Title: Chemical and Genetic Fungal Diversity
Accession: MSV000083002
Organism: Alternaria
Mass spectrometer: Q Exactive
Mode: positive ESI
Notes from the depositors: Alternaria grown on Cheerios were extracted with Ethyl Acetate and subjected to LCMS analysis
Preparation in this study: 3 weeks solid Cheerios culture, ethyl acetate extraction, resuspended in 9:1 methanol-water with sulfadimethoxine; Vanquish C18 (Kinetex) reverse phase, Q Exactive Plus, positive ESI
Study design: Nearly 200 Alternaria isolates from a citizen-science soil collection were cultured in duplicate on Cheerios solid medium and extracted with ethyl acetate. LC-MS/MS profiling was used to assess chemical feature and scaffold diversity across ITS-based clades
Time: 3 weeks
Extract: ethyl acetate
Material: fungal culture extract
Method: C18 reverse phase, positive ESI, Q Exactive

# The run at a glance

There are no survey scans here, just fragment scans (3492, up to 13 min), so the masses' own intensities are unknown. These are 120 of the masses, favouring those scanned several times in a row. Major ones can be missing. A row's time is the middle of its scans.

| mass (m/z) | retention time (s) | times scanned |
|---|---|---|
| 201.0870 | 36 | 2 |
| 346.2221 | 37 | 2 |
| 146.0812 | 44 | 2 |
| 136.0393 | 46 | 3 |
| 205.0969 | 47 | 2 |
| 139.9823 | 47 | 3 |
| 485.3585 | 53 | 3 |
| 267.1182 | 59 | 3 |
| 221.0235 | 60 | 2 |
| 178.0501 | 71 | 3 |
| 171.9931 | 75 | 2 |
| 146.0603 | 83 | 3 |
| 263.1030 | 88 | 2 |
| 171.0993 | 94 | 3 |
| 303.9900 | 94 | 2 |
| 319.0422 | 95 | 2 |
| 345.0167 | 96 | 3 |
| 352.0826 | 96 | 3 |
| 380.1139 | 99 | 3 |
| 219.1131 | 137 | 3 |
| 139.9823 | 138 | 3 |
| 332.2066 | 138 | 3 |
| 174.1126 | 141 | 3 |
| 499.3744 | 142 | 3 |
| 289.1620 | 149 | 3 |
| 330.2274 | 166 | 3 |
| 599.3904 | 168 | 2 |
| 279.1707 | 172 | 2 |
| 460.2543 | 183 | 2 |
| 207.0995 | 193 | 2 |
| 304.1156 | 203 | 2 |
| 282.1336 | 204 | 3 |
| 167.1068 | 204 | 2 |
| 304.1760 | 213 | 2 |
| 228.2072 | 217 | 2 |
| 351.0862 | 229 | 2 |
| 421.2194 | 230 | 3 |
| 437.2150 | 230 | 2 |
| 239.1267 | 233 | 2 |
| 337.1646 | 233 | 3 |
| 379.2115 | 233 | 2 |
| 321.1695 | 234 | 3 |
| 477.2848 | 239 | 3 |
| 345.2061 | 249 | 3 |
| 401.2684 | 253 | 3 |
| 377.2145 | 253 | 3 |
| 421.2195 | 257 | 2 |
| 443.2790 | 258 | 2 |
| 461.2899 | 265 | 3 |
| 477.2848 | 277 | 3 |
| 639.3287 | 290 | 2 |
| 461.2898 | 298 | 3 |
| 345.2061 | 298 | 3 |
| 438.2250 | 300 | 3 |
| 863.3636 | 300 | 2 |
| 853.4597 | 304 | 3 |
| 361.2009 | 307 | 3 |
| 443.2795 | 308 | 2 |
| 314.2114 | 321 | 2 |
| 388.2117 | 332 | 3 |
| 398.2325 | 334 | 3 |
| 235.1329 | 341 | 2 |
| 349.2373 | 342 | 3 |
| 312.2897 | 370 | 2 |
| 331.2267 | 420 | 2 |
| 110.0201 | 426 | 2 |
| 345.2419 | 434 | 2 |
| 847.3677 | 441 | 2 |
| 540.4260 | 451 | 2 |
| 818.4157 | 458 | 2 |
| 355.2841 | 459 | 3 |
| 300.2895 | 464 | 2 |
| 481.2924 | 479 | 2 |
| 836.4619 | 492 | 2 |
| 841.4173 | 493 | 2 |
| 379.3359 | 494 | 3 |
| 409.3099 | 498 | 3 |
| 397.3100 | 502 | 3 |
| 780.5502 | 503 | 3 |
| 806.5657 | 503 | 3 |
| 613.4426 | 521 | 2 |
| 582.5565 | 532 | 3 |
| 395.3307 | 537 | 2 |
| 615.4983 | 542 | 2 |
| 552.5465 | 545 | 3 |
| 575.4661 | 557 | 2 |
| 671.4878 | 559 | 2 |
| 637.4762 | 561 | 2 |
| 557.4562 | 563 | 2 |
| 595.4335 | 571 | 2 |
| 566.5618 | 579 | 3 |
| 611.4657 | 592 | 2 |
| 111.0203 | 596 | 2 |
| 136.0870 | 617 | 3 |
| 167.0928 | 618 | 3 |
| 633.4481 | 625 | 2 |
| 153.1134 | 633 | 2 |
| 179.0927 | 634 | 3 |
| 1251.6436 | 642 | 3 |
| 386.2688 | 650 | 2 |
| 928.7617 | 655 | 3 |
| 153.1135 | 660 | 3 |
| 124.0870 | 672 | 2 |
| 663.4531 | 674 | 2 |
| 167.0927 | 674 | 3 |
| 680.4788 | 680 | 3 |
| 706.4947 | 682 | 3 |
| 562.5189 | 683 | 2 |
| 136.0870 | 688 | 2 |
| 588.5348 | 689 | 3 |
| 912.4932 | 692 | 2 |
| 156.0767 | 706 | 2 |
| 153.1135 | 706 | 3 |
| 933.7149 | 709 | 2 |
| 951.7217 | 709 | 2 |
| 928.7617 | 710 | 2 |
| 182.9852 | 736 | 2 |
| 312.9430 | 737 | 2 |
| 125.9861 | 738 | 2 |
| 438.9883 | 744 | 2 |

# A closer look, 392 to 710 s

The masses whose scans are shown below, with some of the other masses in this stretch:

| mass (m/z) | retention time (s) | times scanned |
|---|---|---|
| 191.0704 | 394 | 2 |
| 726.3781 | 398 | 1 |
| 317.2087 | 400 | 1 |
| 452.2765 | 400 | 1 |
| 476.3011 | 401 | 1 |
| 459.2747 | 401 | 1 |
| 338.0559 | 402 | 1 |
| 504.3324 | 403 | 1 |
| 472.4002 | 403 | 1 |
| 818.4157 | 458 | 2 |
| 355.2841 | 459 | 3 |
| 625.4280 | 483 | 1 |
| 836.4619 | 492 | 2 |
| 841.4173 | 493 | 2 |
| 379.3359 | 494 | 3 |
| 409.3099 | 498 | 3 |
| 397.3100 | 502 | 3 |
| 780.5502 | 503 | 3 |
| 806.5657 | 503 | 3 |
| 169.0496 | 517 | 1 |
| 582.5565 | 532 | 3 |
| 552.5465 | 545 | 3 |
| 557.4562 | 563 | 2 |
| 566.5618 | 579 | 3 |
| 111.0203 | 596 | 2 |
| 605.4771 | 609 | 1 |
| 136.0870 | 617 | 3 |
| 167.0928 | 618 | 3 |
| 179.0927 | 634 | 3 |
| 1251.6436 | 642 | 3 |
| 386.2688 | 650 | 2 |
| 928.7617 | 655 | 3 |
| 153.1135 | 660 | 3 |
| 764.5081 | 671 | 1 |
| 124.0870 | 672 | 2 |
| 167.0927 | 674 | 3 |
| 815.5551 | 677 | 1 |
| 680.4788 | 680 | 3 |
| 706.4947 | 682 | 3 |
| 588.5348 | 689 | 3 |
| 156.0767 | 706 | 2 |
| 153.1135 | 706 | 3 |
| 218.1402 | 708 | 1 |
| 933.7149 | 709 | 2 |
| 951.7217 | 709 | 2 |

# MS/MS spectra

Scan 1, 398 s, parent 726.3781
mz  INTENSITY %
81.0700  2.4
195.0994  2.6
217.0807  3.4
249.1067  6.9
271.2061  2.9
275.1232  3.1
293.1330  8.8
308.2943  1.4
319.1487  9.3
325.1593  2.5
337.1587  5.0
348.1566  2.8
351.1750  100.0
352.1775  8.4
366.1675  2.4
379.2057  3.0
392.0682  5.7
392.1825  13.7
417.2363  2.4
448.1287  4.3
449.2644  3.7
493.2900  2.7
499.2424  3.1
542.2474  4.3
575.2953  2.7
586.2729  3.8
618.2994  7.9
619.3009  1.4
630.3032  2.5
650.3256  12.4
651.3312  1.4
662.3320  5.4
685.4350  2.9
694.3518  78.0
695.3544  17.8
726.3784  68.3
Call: Best formula C40H48FN7O5 as [M+H]+; not identified further.
Annotated peaks: 337.1587 = C25H21O+; 392.1825 = C20H22N7O2+; 448.1287 = C27H18N3O4+; 650.3256 = C37H41FN7O3+ (loss of C3H8O2); 662.3320 = C39H44N5O5+ (loss of CH5FN2); 694.3518 = C39H45FN7O4+ (loss of CH4O); 726.3784 = C40H49FN7O5+ (precursor)

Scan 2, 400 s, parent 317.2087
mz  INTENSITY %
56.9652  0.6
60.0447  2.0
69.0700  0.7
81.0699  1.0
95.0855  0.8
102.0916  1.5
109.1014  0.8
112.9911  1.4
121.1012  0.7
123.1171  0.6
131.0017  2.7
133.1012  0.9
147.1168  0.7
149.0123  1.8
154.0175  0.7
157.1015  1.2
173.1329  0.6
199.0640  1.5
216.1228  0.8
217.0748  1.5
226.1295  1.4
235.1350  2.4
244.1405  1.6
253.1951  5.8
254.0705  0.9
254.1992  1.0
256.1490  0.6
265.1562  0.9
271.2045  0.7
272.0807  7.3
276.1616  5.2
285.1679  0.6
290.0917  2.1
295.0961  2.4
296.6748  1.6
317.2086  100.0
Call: Ion formula probably C18H30NaO3+. A better scan would help confirm this.

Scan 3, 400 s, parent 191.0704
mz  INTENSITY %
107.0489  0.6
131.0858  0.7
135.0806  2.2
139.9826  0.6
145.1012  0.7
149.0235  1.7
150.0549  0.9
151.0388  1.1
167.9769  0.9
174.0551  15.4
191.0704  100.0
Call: Likely calcium adduct ion: CaC5H15N2O3+.

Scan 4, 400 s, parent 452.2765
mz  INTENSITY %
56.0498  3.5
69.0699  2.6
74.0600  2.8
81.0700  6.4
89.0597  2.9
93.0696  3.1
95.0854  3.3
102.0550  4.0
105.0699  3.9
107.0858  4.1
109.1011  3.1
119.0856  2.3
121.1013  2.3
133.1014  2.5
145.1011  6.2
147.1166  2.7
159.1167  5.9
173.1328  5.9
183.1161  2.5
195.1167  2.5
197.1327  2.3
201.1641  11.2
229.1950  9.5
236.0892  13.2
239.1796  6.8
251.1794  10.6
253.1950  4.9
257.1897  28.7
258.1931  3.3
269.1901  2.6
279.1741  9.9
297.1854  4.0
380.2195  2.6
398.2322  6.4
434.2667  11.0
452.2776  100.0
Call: Likely formula C26H39NO4 ([M+Na]+, ion C26H39NNaO4+). A better scan would help confirm this.
Annotated peaks: 56.0498 = C3H6N+; 69.0699 = C5H9+; 74.0600 = C3H8NO+; 81.0700 = C6H9+; 93.0696 = C7H9+; 95.0854 = C7H11+; 102.0550 = C4H8NO2+; 105.0699 = C8H9+; 107.0858 = C8H11+; 109.1011 = C8H13+; 119.0856 = C9H11+; 133.1014 = C10H13+; 145.1011 = C11H13+; 147.1166 = C11H15+; 159.1167 = C12H15+; 173.1328 = C13H17+; 183.1161 = C14H15+; 195.1167 = C15H15+; 197.1327 = C15H17+; 201.1641 = C15H21+; 229.1950 = C17H25+; 236.0892 = C10H15NNaO4+; 239.1796 = C18H23+; 251.1794 = C19H23+; 253.1950 = C19H25+ (loss of C7H14NNaO4); 257.1897 = C18H25O+ (loss of C8H14NNaO3); 269.1901 = C19H25O+ (loss of C7H14NNaO3); 279.1741 = C20H23O+; 297.1854 = C20H25O2+ (loss of C6H14NNaO2); 380.2195 = C22H31NNaO3+ (loss of C4H8O); 434.2667 = C26H37NNaO3+ (loss of H2O); 452.2776 = C26H39NNaO4+ (precursor)

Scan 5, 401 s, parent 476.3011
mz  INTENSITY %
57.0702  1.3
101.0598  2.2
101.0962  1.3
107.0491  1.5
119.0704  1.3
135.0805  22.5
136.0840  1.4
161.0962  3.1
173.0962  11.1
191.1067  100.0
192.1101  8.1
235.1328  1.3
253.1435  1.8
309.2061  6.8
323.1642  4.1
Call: [M+NH4]+ of C27H38O6, probably CCCCOCCOCC(O)COc1ccc(C(C)(C)c2ccc(OCC3CO3)cc2)cc1. Likely class: Benzene and substituted derivatives.
Annotated peaks: 135.0805 = C9H11O+; 173.0962 = C12H13O+; 191.1067 = C12H15O2+ from *C(C)(C)c1ccc(OCC2CO2)cc1; 309.2061 = C18H29O4+ from *C(C)(C)c1ccc(OCC(O)COCCOCCCC)cc1
Candidates for C27H38O6 [M+NH4]+, with the chance of each: CCCCOCCOCC(O)COc1ccc(C(C)(C)c2ccc(OCC3CO3)cc2)cc1 (78%); none of these (22%)

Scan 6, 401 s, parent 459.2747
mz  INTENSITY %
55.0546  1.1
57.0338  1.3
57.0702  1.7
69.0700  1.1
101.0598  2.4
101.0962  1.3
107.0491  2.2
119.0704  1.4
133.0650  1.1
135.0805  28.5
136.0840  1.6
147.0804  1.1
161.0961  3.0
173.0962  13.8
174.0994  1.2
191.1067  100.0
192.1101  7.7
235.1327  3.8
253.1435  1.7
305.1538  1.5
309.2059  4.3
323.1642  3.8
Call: Comes out with scan 5, and the two masses fit one molecule, C27H38O6, as [M+NH4]+ there and [M+H]+ here. [M+H]+ of C27H38O6, probably CCCCOCCOCC(O)COc1ccc(C(C)(C)c2ccc(OCC3CO3)cc2)cc1.
Annotated peaks: 135.0805 = C9H11O+; 173.0962 = C12H13O+; 191.1067 = C12H15O2+ from *C(C)(C)c1ccc(OCC2CO2)cc1; 309.2059 = C18H29O4+ from *C(C)(C)c1ccc(OCC(O)COCCOCCCC)cc1
Candidates for C27H38O6 [M+H]+, with the chance of each: CCCCOCCOCC(O)COc1ccc(C(C)(C)c2ccc(OCC3CO3)cc2)cc1 (71%); none of these (29%)

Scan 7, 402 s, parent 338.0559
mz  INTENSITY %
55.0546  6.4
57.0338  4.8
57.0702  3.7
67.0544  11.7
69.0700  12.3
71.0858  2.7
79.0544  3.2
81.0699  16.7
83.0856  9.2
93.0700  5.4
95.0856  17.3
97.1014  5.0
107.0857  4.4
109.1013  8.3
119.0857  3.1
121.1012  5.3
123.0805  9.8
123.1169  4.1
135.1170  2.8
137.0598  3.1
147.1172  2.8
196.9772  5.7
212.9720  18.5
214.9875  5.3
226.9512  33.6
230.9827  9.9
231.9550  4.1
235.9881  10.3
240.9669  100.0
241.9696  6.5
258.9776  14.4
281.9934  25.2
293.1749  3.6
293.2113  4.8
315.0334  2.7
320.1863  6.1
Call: Likely inorganic or metal-containing ion.

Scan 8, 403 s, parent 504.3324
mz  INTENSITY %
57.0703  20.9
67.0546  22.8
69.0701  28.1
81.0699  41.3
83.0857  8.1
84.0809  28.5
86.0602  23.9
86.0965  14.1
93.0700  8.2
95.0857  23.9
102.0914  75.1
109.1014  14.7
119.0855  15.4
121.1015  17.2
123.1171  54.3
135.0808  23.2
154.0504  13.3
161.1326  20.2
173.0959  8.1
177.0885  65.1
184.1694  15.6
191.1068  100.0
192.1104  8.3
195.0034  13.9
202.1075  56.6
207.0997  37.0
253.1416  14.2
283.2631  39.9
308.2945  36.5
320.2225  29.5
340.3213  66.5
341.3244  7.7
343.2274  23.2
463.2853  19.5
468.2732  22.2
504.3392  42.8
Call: Ion formula probably C29H46NO6+. A better scan would help confirm this.
Annotated peaks: 57.0703 = C4H9+; 67.0546 = C5H7+; 69.0701 = C5H9+; 81.0699 = C6H9+; 83.0857 = C6H11+; 84.0809 = C5H10N+; 86.0602 = C4H8NO+; 86.0965 = C5H12N+; 93.0700 = C7H9+; 95.0857 = C7H11+; 102.0914 = C5H12NO+; 109.1014 = C8H13+; 119.0855 = C9H11+; 123.1171 = C9H15+; 135.0808 = C9H11O+; 154.0504 = C7H8NO3+; 161.1326 = C12H17+; 173.0959 = C12H13O+; 184.1694 = C11H22NO+; 191.1068 = C12H15O2+; 202.1075 = C9H16NO4+; 283.2631 = C18H35O2+; 308.2945 = C20H38NO+ (loss of C9H8O5); 320.2225 = C19H30NO3+ (loss of C10H16O3); 340.3213 = C21H42NO2+ (loss of C8H4O4); 343.2274 = C22H31O3+ (loss of C7H15NO3)

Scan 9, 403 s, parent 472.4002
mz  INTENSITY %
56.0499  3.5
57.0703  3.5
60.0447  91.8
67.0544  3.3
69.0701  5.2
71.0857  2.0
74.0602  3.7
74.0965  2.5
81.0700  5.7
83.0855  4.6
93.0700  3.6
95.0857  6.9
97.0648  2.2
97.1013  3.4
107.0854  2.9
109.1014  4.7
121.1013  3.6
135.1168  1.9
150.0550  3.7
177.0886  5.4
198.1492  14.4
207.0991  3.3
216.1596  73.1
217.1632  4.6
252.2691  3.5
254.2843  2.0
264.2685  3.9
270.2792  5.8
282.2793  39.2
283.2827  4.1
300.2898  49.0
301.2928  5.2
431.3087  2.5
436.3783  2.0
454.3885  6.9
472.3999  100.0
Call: A weak lead: Cer 27:1;O4, C27H53NO5, [M+H]+.
Annotated peaks: 60.0447 = C2H6NO+; 69.0701 = C5H9+; 74.0602 = C3H8NO+; 81.0700 = C6H9+; 83.0855 = C6H11+; 95.0857 = C7H11+; 109.1014 = C8H13+; 150.0550 = C8H8NO2+; 198.1492 = C11H20NO2+; 216.1596 = C11H22NO3+; 264.2685 = C18H34N+; 270.2792 = C17H36NO+; 282.2793 = C18H36NO+ (loss of C9H18O4); 300.2898 = C18H38NO2+ (loss of C9H16O3); 454.3885 = C27H52NO4+ (loss of H2O); 472.3999 = C27H54NO5+ (precursor)

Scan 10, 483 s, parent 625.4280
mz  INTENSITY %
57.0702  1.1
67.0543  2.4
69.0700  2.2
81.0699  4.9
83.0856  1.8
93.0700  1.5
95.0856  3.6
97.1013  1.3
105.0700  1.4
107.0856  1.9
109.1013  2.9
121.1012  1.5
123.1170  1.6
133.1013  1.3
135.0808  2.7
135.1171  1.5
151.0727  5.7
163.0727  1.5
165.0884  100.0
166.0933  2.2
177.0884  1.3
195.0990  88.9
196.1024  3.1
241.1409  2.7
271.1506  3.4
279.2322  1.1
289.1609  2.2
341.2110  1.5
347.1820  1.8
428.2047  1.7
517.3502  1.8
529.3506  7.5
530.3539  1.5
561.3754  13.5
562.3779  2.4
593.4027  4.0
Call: Ion formula probably C31H57N6O7+. Another ion of the same compound would help confirm this.
Annotated peaks: 81.0699 = C6H9+; 165.0884 = C6H9N6+; 195.0990 = C7H11N6O+; 529.3506 = C28H45N6O4+; 561.3754 = C29H49N6O5+; 593.4027 = C30H53N6O6+ (loss of CH4O)

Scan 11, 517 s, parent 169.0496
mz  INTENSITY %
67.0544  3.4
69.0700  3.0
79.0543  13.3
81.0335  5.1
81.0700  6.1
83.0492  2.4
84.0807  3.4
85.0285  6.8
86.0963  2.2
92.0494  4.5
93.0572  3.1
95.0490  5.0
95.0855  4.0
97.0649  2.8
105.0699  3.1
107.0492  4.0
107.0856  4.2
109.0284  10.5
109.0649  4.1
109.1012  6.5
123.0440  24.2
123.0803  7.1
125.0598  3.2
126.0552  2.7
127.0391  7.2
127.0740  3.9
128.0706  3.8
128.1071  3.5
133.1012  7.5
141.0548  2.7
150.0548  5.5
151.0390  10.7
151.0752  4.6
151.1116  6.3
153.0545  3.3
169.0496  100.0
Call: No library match. Formula: undetermined. Losses from the precursor: H2O to 151.0390, C2H2O to 127.0391, CH2O2 to 123.0440, C2H4O2 to 109.0284. Small ions: 153.0545 C8H9O3+, 141.0548 C7H9O3+, 127.0391 C6H7O3+, 125.0598 C7H9O2+, 123.0440 C7H7O2+, 109.0649 C7H9O+, 109.0284 C6H5O2+, 107.0492 C7H7O+, 97.0649 C6H9O+, 95.0490 C6H7O+, 92.0494 C6H6N+, 85.0285 C4H5O2+, 83.0492 C5H7O+, 81.0700 C6H9+, 81.0335 C5H5O+, 79.0543 C6H7+, 67.0544 C5H7+.

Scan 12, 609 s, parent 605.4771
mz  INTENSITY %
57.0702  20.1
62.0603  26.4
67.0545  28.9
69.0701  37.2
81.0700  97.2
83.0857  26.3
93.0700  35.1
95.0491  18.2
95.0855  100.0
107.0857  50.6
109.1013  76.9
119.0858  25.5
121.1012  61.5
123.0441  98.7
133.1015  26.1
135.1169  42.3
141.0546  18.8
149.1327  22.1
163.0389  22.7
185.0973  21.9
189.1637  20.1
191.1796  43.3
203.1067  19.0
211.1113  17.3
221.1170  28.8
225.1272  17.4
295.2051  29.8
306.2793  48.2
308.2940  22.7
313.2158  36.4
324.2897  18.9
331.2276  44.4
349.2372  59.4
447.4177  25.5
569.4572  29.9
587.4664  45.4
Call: Likely formula C37H64O6 ([M+H]+, ion C37H65O6+). Likely class: Prenol lipids.
Annotated peaks: 57.0702 = C4H9+; 67.0545 = C5H7+; 69.0701 = C5H9+; 81.0700 = C6H9+; 83.0857 = C6H11+; 93.0700 = C7H9+; 95.0491 = C6H7O+; 95.0855 = C7H11+; 107.0857 = C8H11+; 109.1013 = C8H13+; 119.0858 = C9H11+; 123.0441 = C7H7O2+; 133.1015 = C10H13+; 135.1169 = C10H15+; 141.0546 = C7H9O3+; 149.1327 = C11H17+; 163.0389 = C9H7O3+; 189.1637 = C14H21+; 191.1796 = C14H23+; 203.1067 = C13H15O2+; 211.1113 = C15H15O+; 221.1170 = C13H17O3+; 225.1272 = C16H17O+; 295.2051 = C21H27O+; 313.2158 = C21H29O2+; 331.2276 = C21H31O3+; 349.2372 = C21H33O4+; 569.4572 = C37H61O4+ (loss of 2 H2O); 587.4664 = C37H63O5+ (loss of H2O)

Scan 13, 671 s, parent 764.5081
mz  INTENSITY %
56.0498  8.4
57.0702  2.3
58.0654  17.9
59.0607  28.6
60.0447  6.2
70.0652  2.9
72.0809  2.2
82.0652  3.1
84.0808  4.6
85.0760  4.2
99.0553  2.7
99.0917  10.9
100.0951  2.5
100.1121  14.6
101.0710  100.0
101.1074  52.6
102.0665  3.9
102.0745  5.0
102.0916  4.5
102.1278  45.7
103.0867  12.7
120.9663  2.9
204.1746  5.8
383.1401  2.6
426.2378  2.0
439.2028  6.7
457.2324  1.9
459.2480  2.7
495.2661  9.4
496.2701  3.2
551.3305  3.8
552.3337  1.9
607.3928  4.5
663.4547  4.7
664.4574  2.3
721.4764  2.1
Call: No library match. Formula: undetermined. Small ions: 103.0867 C4H11N2O+, 102.1278 C6H16N+, 101.1074 C5H13N2+, 101.0710 C4H9N2O+, 100.1121 C6H14N+, 99.0917 C5H11N2+, 60.0447 C2H6NO+, 59.0607 C2H7N2+, 58.0654 C3H8N+, 56.0498 C3H6N+.

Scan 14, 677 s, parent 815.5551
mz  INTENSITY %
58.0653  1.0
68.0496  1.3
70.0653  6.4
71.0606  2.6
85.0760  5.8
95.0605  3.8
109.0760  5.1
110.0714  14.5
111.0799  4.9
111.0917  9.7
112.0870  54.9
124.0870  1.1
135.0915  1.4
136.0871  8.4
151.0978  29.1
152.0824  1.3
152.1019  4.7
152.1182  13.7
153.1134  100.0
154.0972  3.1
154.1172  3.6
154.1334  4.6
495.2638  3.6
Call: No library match. Formula: undetermined. Small ions: 153.1134 C7H13N4+, 152.1182 C8H14N3+, 151.0978 C7H11N4+, 136.0871 C7H10N3+, 112.0870 C5H10N3+, 111.0917 C6H11N2+, 110.0714 C5H8N3+, 109.0760 C6H9N2+, 85.0760 C4H9N2+, 70.0653 C4H8N+.

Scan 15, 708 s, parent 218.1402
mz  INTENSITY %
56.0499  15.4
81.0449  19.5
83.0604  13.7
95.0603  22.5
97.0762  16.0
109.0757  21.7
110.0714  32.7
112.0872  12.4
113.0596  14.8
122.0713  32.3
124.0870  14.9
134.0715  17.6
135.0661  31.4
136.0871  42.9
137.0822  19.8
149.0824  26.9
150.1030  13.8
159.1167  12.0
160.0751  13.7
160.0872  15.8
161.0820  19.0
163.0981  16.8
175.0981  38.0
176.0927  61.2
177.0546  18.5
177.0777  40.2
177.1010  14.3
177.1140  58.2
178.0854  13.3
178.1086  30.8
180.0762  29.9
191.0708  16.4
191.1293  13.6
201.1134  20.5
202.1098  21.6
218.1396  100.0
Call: Ion formula probably C11H16N5+.
Annotated peaks: 56.0499 = C3H6N+ (loss of C8H10N4); 81.0449 = C4H5N2+ (loss of C7H11N3); 83.0604 = C4H7N2+ (loss of C7H9N3); 95.0603 = C5H7N2+ (loss of C6H9N3); 97.0762 = C5H9N2+ (loss of C6H7N3); 109.0757 = C6H9N2+ (loss of C5H7N3); 110.0714 = C5H8N3+ (loss of C6H8N2); 112.0872 = C5H10N3+ (loss of C6H6N2); 122.0713 = C6H8N3+ (loss of C5H8N2); 124.0870 = C6H10N3+ (loss of C5H6N2); 134.0715 = C7H8N3+ (loss of C4H8N2); 135.0661 = C6H7N4+ (loss of C5H9N); 136.0871 = C7H10N3+ (loss of C4H6N2); 137.0822 = C6H9N4+ (loss of C5H7N); 149.0824 = C7H9N4+ (loss of C4H7N); 150.1030 = C8H12N3+ (loss of C3H4N2); 160.0751 = C8H8N4+•; 160.0872 = C9H10N3+ (loss of C2H6N2); 161.0820 = C8H9N4+ (loss of C3H7N); 163.0981 = C8H11N4+ (loss of C3H5N); 175.0981 = C9H11N4+ (loss of C2H5N); 176.0927 = C8H10N5+ (loss of C3H6); 177.1010 = C8H11N5+•; 178.1086 = C8H12N5+ (loss of C3H4); 191.1293 = C10H15N4+ (loss of HCN); 201.1134 = C11H13N4+ (loss of NH3); 218.1396 = C11H16N5+ (precursor)

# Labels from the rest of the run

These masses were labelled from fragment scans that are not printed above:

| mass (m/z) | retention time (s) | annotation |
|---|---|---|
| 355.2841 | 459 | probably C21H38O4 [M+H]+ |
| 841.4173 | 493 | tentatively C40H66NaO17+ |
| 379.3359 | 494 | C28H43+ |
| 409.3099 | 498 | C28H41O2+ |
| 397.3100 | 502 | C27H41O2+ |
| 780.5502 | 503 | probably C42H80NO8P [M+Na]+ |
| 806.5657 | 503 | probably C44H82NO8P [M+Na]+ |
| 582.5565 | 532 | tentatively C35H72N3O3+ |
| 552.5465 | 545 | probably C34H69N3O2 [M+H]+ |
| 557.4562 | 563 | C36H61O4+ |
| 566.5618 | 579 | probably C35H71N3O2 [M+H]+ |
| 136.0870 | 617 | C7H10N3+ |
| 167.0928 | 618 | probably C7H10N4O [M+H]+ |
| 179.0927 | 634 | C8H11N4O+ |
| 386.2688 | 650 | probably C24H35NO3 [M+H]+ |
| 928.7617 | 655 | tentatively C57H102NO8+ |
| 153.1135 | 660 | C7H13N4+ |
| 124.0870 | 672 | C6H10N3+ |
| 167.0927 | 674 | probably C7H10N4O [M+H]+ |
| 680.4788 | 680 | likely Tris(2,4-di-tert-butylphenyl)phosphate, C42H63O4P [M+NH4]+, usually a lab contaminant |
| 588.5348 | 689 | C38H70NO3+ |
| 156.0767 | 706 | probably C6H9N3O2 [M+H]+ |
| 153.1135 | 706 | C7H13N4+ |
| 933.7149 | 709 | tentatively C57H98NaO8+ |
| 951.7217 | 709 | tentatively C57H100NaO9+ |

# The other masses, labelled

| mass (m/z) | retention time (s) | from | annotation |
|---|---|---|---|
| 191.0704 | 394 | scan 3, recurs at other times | probably a calcium adduct ion (perhaps background, or a peak's tail) |
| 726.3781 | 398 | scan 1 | probably C40H48FN7O5 [M+H]+ |
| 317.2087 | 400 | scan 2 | tentatively C18H30NaO3+ |
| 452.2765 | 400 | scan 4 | probably C26H39NO4 [M+Na]+ |
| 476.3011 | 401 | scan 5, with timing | probably [M+NH4]+ of the molecule that gives 459.2747 (C27H38O6), usually a lab contaminant |
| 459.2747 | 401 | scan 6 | likely CCCCOCCOCC(O)COc1ccc(C(C)(C)c2ccc(OCC3CO3)cc2)cc1, C27H38O6 [M+H]+, usually a lab contaminant |
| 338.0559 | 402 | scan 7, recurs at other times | probably an inorganic or metal-containing ion (perhaps background, or a peak's tail) |
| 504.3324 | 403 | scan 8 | tentatively C29H46NO6+ |
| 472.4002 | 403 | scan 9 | tentatively Cer 27:1;O4, C27H53NO5 [M+H]+ |
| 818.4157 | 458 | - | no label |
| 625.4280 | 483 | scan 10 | tentatively C31H57N6O7+ |
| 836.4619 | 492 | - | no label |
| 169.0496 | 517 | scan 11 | no label |
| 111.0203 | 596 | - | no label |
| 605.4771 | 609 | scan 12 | probably C37H64O6 [M+H]+ |
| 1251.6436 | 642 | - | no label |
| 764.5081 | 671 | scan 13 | no label |
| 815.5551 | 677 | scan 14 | no label |
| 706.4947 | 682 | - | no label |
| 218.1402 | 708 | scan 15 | tentatively C11H16N5+ |

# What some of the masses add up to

- At 401 s, 2 masses probably come from one molecule, likely CCCCOCCOCC(O)COc1ccc(C(C)(C)c2ccc(OCC3CO3)cc2)cc1 (C27H38O6), usually a lab contaminant: 459.2747 [M+H]+ and 476.3011 [M+NH4]+.